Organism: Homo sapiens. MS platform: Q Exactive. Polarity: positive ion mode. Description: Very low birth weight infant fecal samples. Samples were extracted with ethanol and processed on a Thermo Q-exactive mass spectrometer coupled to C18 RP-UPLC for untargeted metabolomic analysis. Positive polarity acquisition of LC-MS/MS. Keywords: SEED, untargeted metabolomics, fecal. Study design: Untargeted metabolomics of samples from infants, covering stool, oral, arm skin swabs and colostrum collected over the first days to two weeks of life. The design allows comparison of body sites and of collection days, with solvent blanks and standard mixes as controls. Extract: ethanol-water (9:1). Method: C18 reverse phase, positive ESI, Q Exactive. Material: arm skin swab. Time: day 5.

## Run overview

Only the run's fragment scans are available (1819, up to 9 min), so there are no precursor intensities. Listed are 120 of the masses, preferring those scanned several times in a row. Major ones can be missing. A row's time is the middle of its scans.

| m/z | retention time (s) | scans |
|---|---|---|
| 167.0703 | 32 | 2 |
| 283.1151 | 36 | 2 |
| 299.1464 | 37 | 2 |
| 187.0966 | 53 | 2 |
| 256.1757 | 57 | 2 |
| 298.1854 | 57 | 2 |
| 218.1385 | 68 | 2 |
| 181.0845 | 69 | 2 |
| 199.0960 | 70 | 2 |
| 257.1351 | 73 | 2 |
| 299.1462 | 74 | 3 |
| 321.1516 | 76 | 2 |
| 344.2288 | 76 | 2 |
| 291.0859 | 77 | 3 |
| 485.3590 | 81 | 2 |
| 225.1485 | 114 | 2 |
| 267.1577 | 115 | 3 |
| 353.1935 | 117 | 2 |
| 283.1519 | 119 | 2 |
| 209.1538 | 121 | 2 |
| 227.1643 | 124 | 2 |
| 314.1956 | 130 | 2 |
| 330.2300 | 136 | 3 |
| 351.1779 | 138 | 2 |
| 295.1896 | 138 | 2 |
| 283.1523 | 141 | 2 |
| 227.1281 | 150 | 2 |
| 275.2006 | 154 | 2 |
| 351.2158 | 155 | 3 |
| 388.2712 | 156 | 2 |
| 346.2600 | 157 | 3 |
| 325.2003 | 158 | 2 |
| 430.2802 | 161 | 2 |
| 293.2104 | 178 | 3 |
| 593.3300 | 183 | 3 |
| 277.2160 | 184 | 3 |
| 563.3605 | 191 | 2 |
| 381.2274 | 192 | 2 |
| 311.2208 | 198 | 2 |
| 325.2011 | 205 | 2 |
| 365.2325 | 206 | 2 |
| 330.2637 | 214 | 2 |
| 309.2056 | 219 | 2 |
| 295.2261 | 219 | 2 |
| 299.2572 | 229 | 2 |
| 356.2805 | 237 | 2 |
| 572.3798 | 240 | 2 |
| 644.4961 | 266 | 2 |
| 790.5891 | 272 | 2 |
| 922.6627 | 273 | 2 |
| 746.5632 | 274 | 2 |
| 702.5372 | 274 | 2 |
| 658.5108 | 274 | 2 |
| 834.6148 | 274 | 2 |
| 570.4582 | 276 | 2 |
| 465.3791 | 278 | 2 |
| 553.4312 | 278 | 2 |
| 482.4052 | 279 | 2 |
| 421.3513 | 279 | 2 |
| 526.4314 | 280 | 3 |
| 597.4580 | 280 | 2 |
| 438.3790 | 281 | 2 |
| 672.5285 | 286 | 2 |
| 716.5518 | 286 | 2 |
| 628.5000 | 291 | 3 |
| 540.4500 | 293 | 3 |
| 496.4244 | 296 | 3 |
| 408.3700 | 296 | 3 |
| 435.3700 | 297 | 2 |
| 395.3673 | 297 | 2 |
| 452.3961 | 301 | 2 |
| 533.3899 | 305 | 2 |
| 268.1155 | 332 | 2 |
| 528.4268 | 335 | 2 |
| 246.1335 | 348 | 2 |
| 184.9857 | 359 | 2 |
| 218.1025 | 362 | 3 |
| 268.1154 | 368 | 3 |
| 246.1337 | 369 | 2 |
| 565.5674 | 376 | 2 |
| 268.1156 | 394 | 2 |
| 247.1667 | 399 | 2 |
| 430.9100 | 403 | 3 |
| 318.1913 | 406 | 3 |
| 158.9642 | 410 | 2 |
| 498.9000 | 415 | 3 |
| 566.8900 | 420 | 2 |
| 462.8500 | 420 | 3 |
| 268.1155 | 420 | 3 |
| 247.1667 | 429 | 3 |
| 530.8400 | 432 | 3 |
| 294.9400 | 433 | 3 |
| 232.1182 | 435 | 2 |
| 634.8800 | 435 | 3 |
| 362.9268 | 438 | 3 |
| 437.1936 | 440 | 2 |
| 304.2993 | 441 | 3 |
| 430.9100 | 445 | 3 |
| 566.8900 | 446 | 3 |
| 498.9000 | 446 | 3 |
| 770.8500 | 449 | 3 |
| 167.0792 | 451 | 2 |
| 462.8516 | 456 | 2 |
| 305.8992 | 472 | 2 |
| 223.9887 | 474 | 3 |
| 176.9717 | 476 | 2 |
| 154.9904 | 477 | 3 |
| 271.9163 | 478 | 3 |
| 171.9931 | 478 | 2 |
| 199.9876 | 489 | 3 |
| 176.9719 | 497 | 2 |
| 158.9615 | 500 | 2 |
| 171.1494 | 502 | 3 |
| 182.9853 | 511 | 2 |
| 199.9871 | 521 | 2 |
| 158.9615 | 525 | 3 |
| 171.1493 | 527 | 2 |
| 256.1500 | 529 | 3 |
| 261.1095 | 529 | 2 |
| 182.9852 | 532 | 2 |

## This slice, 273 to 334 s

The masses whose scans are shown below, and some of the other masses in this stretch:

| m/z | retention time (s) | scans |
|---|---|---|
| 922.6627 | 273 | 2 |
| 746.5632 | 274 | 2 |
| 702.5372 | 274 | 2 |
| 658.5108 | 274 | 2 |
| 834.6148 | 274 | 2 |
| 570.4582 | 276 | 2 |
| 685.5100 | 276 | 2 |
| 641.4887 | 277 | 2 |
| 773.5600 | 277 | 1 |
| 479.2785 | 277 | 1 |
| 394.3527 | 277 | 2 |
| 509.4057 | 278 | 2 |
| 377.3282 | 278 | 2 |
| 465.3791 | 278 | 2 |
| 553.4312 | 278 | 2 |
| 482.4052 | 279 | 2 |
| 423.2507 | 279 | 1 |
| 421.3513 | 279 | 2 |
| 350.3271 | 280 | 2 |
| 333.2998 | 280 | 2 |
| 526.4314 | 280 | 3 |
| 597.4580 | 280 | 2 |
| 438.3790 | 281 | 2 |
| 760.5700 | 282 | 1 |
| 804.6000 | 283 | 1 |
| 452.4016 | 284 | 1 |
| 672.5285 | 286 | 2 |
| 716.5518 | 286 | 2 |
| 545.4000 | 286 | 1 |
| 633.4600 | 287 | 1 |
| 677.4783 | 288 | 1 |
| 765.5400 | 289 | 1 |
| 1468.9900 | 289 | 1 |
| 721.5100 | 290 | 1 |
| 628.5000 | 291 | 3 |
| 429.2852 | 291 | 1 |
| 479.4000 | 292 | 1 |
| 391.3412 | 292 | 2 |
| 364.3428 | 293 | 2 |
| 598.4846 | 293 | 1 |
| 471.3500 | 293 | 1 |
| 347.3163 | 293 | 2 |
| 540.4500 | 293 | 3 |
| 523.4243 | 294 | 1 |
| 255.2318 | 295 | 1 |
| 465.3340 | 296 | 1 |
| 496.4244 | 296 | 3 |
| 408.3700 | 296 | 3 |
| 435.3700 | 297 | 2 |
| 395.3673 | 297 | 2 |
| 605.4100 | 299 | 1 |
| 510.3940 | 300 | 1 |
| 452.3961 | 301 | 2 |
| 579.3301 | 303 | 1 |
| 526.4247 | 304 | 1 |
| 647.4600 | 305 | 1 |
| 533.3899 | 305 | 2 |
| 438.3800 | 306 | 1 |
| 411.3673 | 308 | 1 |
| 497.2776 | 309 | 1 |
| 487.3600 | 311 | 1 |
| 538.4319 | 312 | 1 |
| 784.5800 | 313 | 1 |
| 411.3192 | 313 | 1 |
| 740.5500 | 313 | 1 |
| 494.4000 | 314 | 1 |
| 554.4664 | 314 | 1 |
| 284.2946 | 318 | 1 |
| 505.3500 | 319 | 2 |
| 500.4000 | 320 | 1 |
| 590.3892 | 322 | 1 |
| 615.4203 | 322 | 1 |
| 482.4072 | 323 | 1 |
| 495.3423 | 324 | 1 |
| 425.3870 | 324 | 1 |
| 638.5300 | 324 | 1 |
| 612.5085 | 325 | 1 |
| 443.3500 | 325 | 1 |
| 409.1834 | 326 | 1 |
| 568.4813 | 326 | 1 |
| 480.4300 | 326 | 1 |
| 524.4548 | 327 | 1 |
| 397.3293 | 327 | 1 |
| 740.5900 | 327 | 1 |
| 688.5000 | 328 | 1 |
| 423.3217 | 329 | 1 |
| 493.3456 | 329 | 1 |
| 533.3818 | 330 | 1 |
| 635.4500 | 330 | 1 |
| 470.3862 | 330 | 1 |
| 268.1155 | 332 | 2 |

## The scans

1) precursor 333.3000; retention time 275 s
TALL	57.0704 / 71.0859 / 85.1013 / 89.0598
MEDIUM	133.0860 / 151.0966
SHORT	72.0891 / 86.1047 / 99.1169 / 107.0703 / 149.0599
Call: Fragment formulas: 71.0859 C5H11+, 57.0704 C4H9+. Tentatively 2-[2-(2-tridecoxyethoxy)ethoxy]ethanol, CCCCCCCCCCCCCOCCOCCOCCO or a related isomer (C19H40O4, [M+H]+). Confidence 0.65. Likely class: Organooxygen compounds.

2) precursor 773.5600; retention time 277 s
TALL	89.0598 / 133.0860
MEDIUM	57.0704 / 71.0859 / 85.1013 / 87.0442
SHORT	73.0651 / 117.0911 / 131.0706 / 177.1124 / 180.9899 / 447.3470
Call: C39H81O14+; most likely C39H80O14 as [M+H]+. No structure assigned. Confidence 0.82.
Candidates for C39H80O14 [M+H]+, with the chance of each: CCCCCCCCCCCCCOCCOCCOCCOCCOCCOCCOCCOCCOCCOCCOCCOCCOCCO (0.29); CC(C)CCCCCCCCCCOCCOCCOCCOCCOCCOCCOCCOCCOCCOCCOCCOCCOCCO (0.04); other (0.67)

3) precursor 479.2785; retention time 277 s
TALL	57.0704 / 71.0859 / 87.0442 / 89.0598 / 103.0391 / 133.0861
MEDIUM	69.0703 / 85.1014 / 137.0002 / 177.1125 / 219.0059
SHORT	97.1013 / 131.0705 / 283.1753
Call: Fragments with one fitting formula: 103.0391 C4H7O3+, 89.0598 C4H9O2+, 87.0442 C4H7O2+, 71.0859 C5H11+, 57.0704 C4H9+. Possible markers: 89.0598 (polyethylene glycol unit). Formula candidates: C23H44O8P+, score 0.23. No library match.

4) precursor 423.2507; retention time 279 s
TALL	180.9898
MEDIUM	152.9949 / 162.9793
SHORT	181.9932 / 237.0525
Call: Tentatively dibutyl 2-dibutoxyphosphorylbutanedioate, CCCCOC(=O)CC(C(=O)OCCCC)P(=O)(OCCCC)OCCCC (C20H39O7P, [M+H]+). Confidence 0.63. Likely class: Organic phosphonic acids and derivatives.
Candidates for C20H39O7P [M+H]+, with the chance of each: dibutyl 2-dibutoxyphosphorylbutanedioate, CCCCOC(=O)CC(C(=O)OCCCC)P(=O)(OCCCC)OCCCC (0.63); other (0.37)

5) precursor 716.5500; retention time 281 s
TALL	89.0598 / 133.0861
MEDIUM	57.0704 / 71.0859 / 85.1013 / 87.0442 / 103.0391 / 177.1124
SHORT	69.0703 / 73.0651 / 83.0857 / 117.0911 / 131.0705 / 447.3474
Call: Assigned ions: 133.0861 C6H13O3+, 89.0598 C4H9O2+. Tentatively CCCCCCCCCCCCCCOCCOCCOCCOCCOCCOCCOCCOCCOCCOCCOCCO or a related isomer (C36H74O12, [M+NH4]+). Confidence 0.56. Likely class: Organooxygen compounds.

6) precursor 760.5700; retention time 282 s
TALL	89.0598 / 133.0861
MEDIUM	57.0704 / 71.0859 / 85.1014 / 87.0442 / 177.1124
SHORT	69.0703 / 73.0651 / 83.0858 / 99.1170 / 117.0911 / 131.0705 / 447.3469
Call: Fragments with one fitting formula: 89.0598 C4H9O2+, 87.0442 C4H7O2+, 85.1014 C6H13+, 71.0859 C5H11+, 57.0704 C4H9+. Possible markers: 89.0598 (polyethylene glycol unit). No confident formula. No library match.

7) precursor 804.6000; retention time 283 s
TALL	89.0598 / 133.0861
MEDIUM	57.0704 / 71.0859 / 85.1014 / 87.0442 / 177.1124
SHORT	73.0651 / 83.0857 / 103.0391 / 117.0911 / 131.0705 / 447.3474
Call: Tentatively CCCCCCCCCCCCCCOCCOCCOCCOCCOCCOCCOCCOCCOCCOCCOCCOCCOCCO or a related isomer (C40H82O14, [M+NH4]+). Confidence 0.52.

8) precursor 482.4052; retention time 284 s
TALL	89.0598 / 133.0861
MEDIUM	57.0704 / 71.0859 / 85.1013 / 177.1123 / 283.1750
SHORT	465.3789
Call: C25H56NO7+; most likely C25H52O7 as [M+NH4]+. No structure assigned. Confidence 0.88.
Candidates for C25H52O7 [M+NH4]+, with the chance of each: CCCCCCCCCCCCCOCCOCCOCCOCCOCCOCCO (0.28); CCCCCCCCCCCC(C)OCCOCCOCCOCCOCCOCCO (in silico) (0.06); other (0.66)

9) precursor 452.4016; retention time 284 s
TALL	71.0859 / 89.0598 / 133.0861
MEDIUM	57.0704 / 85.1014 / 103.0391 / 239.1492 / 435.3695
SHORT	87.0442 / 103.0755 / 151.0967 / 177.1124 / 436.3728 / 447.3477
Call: Fragments with one fitting formula: 103.0391 C4H7O3+, 89.0598 C4H9O2+, 85.1014 C6H13+, 71.0859 C5H11+, 57.0704 C4H9+. Possible markers: 89.0598 (polyethylene glycol unit). No confident formula. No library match.

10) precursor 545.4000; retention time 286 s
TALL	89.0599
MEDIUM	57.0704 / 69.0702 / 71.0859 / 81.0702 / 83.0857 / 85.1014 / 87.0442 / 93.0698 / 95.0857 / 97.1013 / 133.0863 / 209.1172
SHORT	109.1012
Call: Fragments with one fitting formula: 133.0863 C6H13O3+, 89.0599 C4H9O2+, 85.1014 C6H13+, 71.0859 C5H11+, 57.0704 C4H9+. Possible markers: 133.0863 (polyethylene glycol unit), 89.0599 (polyethylene glycol unit). No confident formula. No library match.

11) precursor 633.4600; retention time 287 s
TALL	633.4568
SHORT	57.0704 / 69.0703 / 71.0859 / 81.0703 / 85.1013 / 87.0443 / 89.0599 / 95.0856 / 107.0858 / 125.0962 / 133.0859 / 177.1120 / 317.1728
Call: Fragments with one fitting formula: 95.0856 C7H11+, 89.0599 C4H9O2+, 87.0443 C4H7O2+, 71.0859 C5H11+, 57.0704 C4H9+. Possible markers: 89.0599 (polyethylene glycol unit). No confident formula. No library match.

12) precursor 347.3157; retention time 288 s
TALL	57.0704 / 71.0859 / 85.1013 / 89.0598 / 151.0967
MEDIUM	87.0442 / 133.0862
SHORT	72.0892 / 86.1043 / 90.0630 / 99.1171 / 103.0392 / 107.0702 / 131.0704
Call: Tentatively 2-[2-(2-tetradecoxyethoxy)ethoxy]ethanol, CCCCCCCCCCCCCCOCCOCCOCCO or a related isomer (C20H42O4, [M+H]+). Confidence 0.70.

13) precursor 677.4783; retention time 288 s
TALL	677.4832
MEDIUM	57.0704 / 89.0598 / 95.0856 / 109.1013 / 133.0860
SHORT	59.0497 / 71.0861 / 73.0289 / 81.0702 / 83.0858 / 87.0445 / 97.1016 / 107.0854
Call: C34H70NaO11+; most likely C34H70O11 as [M+Na]+. No structure assigned. Another ion of the same compound would help confirm this. Confidence 0.77.

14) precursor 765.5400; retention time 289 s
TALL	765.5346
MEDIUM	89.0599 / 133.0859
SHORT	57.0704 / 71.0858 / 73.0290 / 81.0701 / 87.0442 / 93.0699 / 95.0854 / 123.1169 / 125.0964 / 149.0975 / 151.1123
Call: Fragments with one fitting formula: 95.0854 C7H11+, 89.0599 C4H9O2+, 87.0442 C4H7O2+, 71.0858 C5H11+, 57.0704 C4H9+. Possible markers: 89.0599 (polyethylene glycol unit). No confident formula. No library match.

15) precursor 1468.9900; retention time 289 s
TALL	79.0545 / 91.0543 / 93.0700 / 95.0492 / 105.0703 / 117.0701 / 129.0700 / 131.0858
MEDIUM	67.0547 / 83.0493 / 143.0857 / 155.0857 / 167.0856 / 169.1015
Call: Fragments with one fitting formula: 129.0700 C10H9+, 117.0701 C9H9+, 93.0700 C7H9+, 91.0543 C7H7+, 79.0545 C6H7+. Possible markers: 91.0543 (benzyl or tropylium). No confident formula. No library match.

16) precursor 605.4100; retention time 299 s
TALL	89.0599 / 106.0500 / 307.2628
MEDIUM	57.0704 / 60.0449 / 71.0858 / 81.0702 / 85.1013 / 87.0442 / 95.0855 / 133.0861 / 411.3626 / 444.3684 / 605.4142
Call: Fragments with one fitting formula: 106.0500 C3H8NO3+, 95.0855 C7H11+, 89.0599 C4H9O2+, 60.0449 C2H6NO+, 57.0704 C4H9+. Possible markers: 89.0599 (polyethylene glycol unit). No confident formula. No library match.

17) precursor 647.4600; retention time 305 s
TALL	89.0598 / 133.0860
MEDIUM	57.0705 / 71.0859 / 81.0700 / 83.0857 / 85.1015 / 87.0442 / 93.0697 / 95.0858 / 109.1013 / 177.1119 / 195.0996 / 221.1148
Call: Fragments with one fitting formula: 89.0598 C4H9O2+, 87.0442 C4H7O2+, 85.1015 C6H13+, 71.0859 C5H11+, 57.0705 C4H9+. Possible markers: 89.0598 (polyethylene glycol unit). No confident formula. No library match.

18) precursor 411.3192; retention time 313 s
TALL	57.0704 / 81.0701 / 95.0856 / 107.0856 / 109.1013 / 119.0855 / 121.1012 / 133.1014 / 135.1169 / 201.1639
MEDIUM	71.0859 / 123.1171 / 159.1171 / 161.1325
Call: Fragments with one fitting formula: 135.1169 C10H15+, 133.1014 C10H13+, 109.1013 C8H13+, 107.0856 C8H11+, 95.0856 C7H11+. No confident formula. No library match.

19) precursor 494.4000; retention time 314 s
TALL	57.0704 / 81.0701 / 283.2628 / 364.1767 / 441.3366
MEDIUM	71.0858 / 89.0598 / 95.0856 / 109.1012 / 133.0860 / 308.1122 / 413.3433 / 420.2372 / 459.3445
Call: Fragments with one fitting formula: 95.0856 C7H11+, 89.0598 C4H9O2+, 81.0701 C6H9+, 71.0858 C5H11+, 57.0704 C4H9+. Possible markers: 89.0598 (polyethylene glycol unit). No confident formula. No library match.

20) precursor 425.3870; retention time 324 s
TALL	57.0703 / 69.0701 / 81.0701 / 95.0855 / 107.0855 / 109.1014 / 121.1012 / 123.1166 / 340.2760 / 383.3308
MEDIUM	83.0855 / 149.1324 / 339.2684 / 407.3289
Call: Fragments with one fitting formula: 109.1014 C8H13+, 95.0855 C7H11+, 81.0701 C6H9+, 69.0701 C5H9+, 57.0703 C4H9+. No confident formula. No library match.

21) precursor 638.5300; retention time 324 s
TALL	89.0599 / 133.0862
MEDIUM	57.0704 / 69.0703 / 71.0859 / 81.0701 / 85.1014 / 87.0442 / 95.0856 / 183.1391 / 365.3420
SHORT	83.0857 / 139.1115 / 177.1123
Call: Fragments with one fitting formula: 133.0862 C6H13O3+, 95.0856 C7H11+, 89.0599 C4H9O2+, 71.0859 C5H11+, 57.0704 C4H9+. Possible markers: 133.0862 (polyethylene glycol unit), 89.0599 (polyethylene glycol unit). No confident formula. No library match.

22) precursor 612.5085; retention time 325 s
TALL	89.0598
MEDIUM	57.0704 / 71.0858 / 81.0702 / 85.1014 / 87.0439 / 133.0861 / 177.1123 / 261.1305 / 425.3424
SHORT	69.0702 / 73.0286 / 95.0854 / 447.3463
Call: C32H70NO9+; most likely C32H66O9 as [M+NH4]+. No structure assigned. Confidence 0.83.
Candidates for C32H66O9 [M+NH4]+, with the chance of each: CCCCCCCCCCCCCCCCOCCOCCOCCOCCOCCOCCOCCOCCO (0.47); other (0.53)

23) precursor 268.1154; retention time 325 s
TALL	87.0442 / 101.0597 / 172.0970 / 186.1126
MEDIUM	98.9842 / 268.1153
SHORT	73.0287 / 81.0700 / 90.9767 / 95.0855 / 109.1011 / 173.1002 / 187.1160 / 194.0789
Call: C11H19NNaO5+; most likely C11H19NO5 as [M+Na]+. No structure assigned. Confidence 0.82. Likely class: Carboxylic acids and derivatives. Another ion of the same compound would help confirm this.

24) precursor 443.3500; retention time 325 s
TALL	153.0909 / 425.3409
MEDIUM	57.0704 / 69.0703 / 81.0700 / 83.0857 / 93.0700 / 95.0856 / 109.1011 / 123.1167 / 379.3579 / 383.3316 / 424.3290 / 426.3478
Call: Neutral losses: H2O to 425.3409. Peaks explained: 425.3409 C29H45O2+, 153.0909 C9H13O2+. C29H47O3+; most likely C29H46O3 as [M+H]+. No structure assigned. Confidence 0.80.
Candidates for C29H46O3 [M+H]+, with the chance of each: 7-Oxocholesteryl acetate, CC(=O)OC1CCC2(C)C(=CC(=O)C3C2CCC2(C)C(C(C)CCCC(C)C)CCC32)C1 (0.24); CC(=O)C1(O)CCC2(C)C(=CC(=O)C3C2CCC2(C)C(C(C)CCCC(C)C)CCC32)C1 (0.04); other (0.72)

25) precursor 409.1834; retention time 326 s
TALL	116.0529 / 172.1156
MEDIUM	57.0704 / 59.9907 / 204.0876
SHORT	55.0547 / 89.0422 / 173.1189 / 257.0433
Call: Tentative composition C16H34KO9+. Another ion of the same compound would help confirm this. Much of the strong signal is not assigned to this ion.

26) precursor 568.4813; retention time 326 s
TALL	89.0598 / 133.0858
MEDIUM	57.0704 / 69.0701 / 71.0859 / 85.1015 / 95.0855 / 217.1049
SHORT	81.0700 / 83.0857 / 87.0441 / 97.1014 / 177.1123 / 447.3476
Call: Tentatively CCCCCCCCCCCCCCCCOCCOCCOCCOCCOCCOCCOCCO or a related isomer (C30H62O8, [M+NH4]+). Confidence 0.62.

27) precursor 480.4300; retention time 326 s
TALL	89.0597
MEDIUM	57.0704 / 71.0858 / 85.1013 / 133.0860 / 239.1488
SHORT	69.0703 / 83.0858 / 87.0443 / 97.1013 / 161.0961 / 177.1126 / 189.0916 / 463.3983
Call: Fragments with one fitting formula: 89.0597 C4H9O2+, 85.1013 C6H13+, 83.0858 C6H11+, 71.0858 C5H11+, 57.0704 C4H9+. Possible markers: 89.0597 (polyethylene glycol unit). No confident formula. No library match.

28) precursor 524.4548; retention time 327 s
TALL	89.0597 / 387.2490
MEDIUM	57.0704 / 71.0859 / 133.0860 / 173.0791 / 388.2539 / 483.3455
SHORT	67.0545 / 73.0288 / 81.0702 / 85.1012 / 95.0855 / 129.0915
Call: Tentative composition C28H62NO7+. A better scan would help confirm this. Much of the strong signal is not assigned to this ion.

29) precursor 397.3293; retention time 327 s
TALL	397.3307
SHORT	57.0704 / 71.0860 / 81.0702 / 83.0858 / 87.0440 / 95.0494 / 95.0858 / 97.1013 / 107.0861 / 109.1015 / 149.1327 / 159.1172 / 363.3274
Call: Fragments with one fitting formula: 109.1015 C8H13+, 95.0858 C7H11+, 83.0858 C6H11+, 81.0702 C6H9+, 57.0704 C4H9+. No confident formula. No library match.

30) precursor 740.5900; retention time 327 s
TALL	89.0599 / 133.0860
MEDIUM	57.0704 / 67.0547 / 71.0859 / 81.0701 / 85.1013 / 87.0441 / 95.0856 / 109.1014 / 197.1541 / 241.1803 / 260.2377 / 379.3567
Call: Fragments with one fitting formula: 95.0856 C7H11+, 89.0599 C4H9O2+, 85.1013 C6H13+, 71.0859 C5H11+, 57.0704 C4H9+. Possible markers: 89.0599 (polyethylene glycol unit). No confident formula. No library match.

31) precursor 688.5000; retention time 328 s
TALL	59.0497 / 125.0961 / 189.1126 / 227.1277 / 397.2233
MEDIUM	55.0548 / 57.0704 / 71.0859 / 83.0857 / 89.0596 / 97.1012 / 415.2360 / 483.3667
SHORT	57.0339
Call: Tentative composition C37H70NO10+.

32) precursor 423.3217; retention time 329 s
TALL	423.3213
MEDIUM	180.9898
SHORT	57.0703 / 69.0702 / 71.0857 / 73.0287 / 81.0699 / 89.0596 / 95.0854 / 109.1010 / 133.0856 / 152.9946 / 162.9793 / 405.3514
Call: Fragments with one fitting formula: 95.0854 C7H11+, 89.0596 C4H9O2+, 81.0699 C6H9+, 71.0857 C5H11+, 57.0703 C4H9+. Possible markers: 89.0596 (polyethylene glycol unit). No confident formula. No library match.

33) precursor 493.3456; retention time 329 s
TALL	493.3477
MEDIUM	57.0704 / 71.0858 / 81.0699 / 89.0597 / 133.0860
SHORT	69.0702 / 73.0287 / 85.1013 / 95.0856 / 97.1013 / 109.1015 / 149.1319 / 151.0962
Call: Fragments with one fitting formula: 95.0856 C7H11+, 89.0597 C4H9O2+, 81.0699 C6H9+, 71.0858 C5H11+, 57.0704 C4H9+. Possible markers: 89.0597 (polyethylene glycol unit). No confident formula. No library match.

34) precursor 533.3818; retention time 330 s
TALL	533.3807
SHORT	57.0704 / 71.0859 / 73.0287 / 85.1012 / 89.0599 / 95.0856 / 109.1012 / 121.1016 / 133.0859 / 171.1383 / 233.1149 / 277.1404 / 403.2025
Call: C30H54NaO6+; most likely C30H54O6 as [M+Na]+. No structure assigned. A better scan would help confirm this. Confidence 0.88.

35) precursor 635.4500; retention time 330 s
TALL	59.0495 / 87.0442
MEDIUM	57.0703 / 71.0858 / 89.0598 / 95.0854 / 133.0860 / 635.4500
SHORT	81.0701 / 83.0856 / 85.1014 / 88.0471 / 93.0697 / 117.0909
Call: Fragments with one fitting formula: 89.0598 C4H9O2+, 87.0442 C4H7O2+, 71.0858 C5H11+, 59.0495 C3H7O+, 57.0703 C4H9+. Possible markers: 89.0598 (polyethylene glycol unit). Formula candidates: C37H63O8+, score 0.48; C35H64NaO8+, score 0.27. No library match.

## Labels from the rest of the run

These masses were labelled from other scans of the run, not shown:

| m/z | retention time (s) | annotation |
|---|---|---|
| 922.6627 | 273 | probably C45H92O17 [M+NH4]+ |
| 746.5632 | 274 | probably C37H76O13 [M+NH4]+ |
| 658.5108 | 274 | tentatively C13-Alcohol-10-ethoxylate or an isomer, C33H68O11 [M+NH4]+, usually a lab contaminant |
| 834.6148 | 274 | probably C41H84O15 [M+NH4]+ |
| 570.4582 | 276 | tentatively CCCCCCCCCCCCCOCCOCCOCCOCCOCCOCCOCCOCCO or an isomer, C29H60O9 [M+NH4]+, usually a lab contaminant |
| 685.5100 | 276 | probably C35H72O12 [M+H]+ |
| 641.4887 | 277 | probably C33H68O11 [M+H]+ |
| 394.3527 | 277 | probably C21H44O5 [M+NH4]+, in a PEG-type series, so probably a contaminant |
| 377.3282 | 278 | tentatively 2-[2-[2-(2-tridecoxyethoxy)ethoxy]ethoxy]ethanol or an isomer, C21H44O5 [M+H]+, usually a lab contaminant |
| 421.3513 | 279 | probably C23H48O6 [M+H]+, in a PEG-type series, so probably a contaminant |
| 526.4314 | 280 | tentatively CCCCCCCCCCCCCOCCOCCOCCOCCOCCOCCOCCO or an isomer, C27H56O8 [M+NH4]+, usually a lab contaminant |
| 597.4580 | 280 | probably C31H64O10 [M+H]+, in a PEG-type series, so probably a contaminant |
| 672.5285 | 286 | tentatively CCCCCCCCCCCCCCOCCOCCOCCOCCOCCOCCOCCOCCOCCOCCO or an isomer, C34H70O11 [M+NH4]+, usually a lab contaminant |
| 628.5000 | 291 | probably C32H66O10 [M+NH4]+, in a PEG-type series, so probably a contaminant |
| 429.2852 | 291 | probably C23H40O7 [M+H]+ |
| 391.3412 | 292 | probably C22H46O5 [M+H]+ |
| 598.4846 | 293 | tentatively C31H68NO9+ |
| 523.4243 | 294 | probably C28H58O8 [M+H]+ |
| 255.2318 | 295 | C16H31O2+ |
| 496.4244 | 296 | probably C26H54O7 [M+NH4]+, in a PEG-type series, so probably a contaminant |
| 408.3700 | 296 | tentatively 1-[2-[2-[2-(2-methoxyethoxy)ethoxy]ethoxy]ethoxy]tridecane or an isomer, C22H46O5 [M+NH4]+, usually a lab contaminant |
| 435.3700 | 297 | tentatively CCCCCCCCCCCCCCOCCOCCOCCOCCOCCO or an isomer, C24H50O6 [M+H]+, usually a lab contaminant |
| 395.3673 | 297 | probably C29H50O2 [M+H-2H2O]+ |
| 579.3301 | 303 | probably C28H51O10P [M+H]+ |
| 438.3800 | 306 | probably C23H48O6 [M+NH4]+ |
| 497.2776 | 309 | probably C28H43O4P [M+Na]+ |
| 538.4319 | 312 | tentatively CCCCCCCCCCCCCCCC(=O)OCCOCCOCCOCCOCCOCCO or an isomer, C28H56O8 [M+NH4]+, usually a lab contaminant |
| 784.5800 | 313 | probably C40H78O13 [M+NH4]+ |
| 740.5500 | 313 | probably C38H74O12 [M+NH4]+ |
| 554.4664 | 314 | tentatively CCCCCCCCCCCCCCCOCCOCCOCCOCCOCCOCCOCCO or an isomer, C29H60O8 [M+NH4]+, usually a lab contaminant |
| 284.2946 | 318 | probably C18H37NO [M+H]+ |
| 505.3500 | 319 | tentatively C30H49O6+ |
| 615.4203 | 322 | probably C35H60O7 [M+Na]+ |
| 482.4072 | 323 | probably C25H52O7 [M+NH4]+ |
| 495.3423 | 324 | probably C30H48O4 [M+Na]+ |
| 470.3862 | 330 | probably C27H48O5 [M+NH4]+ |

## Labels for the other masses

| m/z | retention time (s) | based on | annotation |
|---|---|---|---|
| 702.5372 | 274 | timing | probably [M+NH4]+ of the molecule that gives 685.5100 (C35H72O12) |
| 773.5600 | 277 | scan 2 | probably C39H80O14 [M+H]+ |
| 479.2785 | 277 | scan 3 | unassigned |
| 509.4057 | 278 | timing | probably [M+H]+ of the molecule that gives 526.4314 (tentatively CCCCCCCCCCCCCOCCOCCOCCOCCOCCOCCOCCO or an isomer), usually a lab contaminant |
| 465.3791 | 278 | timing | probably [M+H]+ of the molecule that gives 482.4052 (C25H52O7), in a PEG-type series, so probably a contaminant |
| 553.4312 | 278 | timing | probably [M+H]+ of the molecule that gives 570.4582 (tentatively CCCCCCCCCCCCCOCCOCCOCCOCCOCCOCCOCCOCCO or an isomer), usually a lab contaminant |
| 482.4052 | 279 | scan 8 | probably C25H52O7 [M+NH4]+, in a PEG-type series, so probably a contaminant |
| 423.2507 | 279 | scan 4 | tentatively dibutyl 2-dibutoxyphosphorylbutanedioate, C20H39O7P [M+H]+, usually a lab contaminant |
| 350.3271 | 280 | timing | probably [M+NH4]+ of the molecule that gives 333.2998 (tentatively 2-[2-(2-tridecoxyethoxy)ethoxy]ethanol or an isomer), usually a lab contaminant |
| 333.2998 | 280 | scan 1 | tentatively 2-[2-(2-tridecoxyethoxy)ethoxy]ethanol or an isomer, C19H40O4 [M+H]+, usually a lab contaminant |
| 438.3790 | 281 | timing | probably [M+NH4]+ of the molecule that gives 421.3513 (C23H48O6), in a PEG-type series, so probably a contaminant |
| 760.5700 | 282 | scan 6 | unassigned |
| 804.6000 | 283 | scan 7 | tentatively CCCCCCCCCCCCCCOCCOCCOCCOCCOCCOCCOCCOCCOCCOCCOCCOCCOCCO or an isomer, C40H82O14 [M+NH4]+, usually a lab contaminant |
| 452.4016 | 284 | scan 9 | unassigned |
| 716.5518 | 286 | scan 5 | tentatively CCCCCCCCCCCCCCOCCOCCOCCOCCOCCOCCOCCOCCOCCOCCOCCO or an isomer, C36H74O12 [M+NH4]+, usually a lab contaminant |
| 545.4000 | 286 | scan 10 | unassigned |
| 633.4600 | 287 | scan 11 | unassigned |
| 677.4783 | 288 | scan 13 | probably C34H70O11 [M+Na]+ |
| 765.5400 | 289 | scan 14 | unassigned |
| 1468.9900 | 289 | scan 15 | unassigned |
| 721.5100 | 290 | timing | probably [M+Na]+ of the molecule that gives 716.5518 (C36H74O12), usually a lab contaminant |
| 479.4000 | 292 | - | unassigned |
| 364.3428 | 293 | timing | probably [M+NH4]+ of the molecule that gives 347.3163 (tentatively 2-[2-(2-tetradecoxyethoxy)ethoxy]ethanol or an isomer), usually a lab contaminant |
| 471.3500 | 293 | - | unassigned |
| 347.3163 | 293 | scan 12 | tentatively 2-[2-(2-tetradecoxyethoxy)ethoxy]ethanol or an isomer, C20H42O4 [M+H]+, usually a lab contaminant |
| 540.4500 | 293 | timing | probably [M+NH4]+ of the molecule that gives 523.4243 (C28H58O8) |
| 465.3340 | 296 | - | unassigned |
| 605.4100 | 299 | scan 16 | unassigned |
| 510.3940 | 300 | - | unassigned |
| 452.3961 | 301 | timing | probably [M+NH4]+ of the molecule that gives 435.3700 (tentatively CCCCCCCCCCCCCCOCCOCCOCCOCCOCCO or an isomer), usually a lab contaminant |
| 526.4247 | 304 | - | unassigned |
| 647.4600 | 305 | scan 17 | unassigned |
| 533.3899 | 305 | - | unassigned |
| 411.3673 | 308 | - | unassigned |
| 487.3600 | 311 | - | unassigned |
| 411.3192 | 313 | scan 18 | unassigned |
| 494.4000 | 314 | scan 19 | unassigned |
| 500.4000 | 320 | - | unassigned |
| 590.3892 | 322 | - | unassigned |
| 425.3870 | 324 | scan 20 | unassigned |
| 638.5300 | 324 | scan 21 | unassigned |
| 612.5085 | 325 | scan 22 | probably C32H66O9 [M+NH4]+ |
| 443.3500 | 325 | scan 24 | probably C29H46O3 [M+H]+ |
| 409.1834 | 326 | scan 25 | tentatively C16H34KO9+ (the spectrum may be mixed) |
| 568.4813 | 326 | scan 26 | tentatively CCCCCCCCCCCCCCCCOCCOCCOCCOCCOCCOCCOCCO or an isomer, C30H62O8 [M+NH4]+, usually a lab contaminant |
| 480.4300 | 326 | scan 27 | unassigned |
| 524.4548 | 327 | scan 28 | tentatively C28H62NO7+ (the spectrum may be mixed) |
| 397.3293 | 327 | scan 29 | unassigned |
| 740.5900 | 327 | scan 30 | unassigned |
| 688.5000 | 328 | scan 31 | tentatively C37H70NO10+ |
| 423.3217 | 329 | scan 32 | unassigned |
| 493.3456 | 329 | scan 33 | unassigned |
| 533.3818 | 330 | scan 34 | probably C30H54O6 [M+Na]+ |
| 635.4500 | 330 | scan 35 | unassigned |
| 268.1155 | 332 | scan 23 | probably C11H19NO5 [M+Na]+ |

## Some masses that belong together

- At 276 s, 2 masses probably come from one molecule, tentatively CCCCCCCCCCCCCOCCOCCOCCOCCOCCOCCOCCOCCO or an isomer (C29H60O9), usually a lab contaminant: 570.4582 [M+NH4]+ and 553.4312 [M+H]+.
- At 276 s, 2 masses probably come from one molecule, C35H72O12: 685.5100 [M+H]+ and 702.5372 [M+NH4]+.
- At 279 s, 2 masses probably come from one molecule, C25H52O7, in a PEG-type series, so probably a contaminant: 482.4052 [M+NH4]+ and 465.3791 [M+H]+.
- At 279 s, 2 masses probably come from one molecule, C23H48O6, in a PEG-type series, so probably a contaminant: 421.3513 [M+H]+ and 438.3790 [M+NH4]+.
- At 280 s, 2 masses probably come from one molecule, tentatively 2-[2-(2-tridecoxyethoxy)ethoxy]ethanol or an isomer (C19H40O4), usually a lab contaminant: 333.2998 [M+H]+ and 350.3271 [M+NH4]+.
- At 280 s, 2 masses probably come from one molecule, tentatively CCCCCCCCCCCCCOCCOCCOCCOCCOCCOCCOCCO or an isomer (C27H56O8), usually a lab contaminant: 526.4314 [M+NH4]+ and 509.4057 [M+H]+.
- At 286 s, 2 masses probably come from one molecule, tentatively CCCCCCCCCCCCCCOCCOCCOCCOCCOCCOCCOCCOCCOCCOCCOCCO or an isomer (C36H74O12), usually a lab contaminant: 716.5518 [M+NH4]+ and 721.5100 [M+Na]+.
- At 293 s, 2 masses probably come from one molecule, tentatively 2-[2-(2-tetradecoxyethoxy)ethoxy]ethanol or an isomer (C20H42O4), usually a lab contaminant: 347.3163 [M+H]+ and 364.3428 [M+NH4]+.
- At 294 s, 2 masses probably come from one molecule, C28H58O8: 523.4243 [M+H]+ and 540.4500 [M+NH4]+.
- At 297 s, 2 masses probably come from one molecule, tentatively CCCCCCCCCCCCCCOCCOCCOCCOCCOCCO or an isomer (C24H50O6), usually a lab contaminant: 435.3700 [M+H]+ and 452.3961 [M+NH4]+.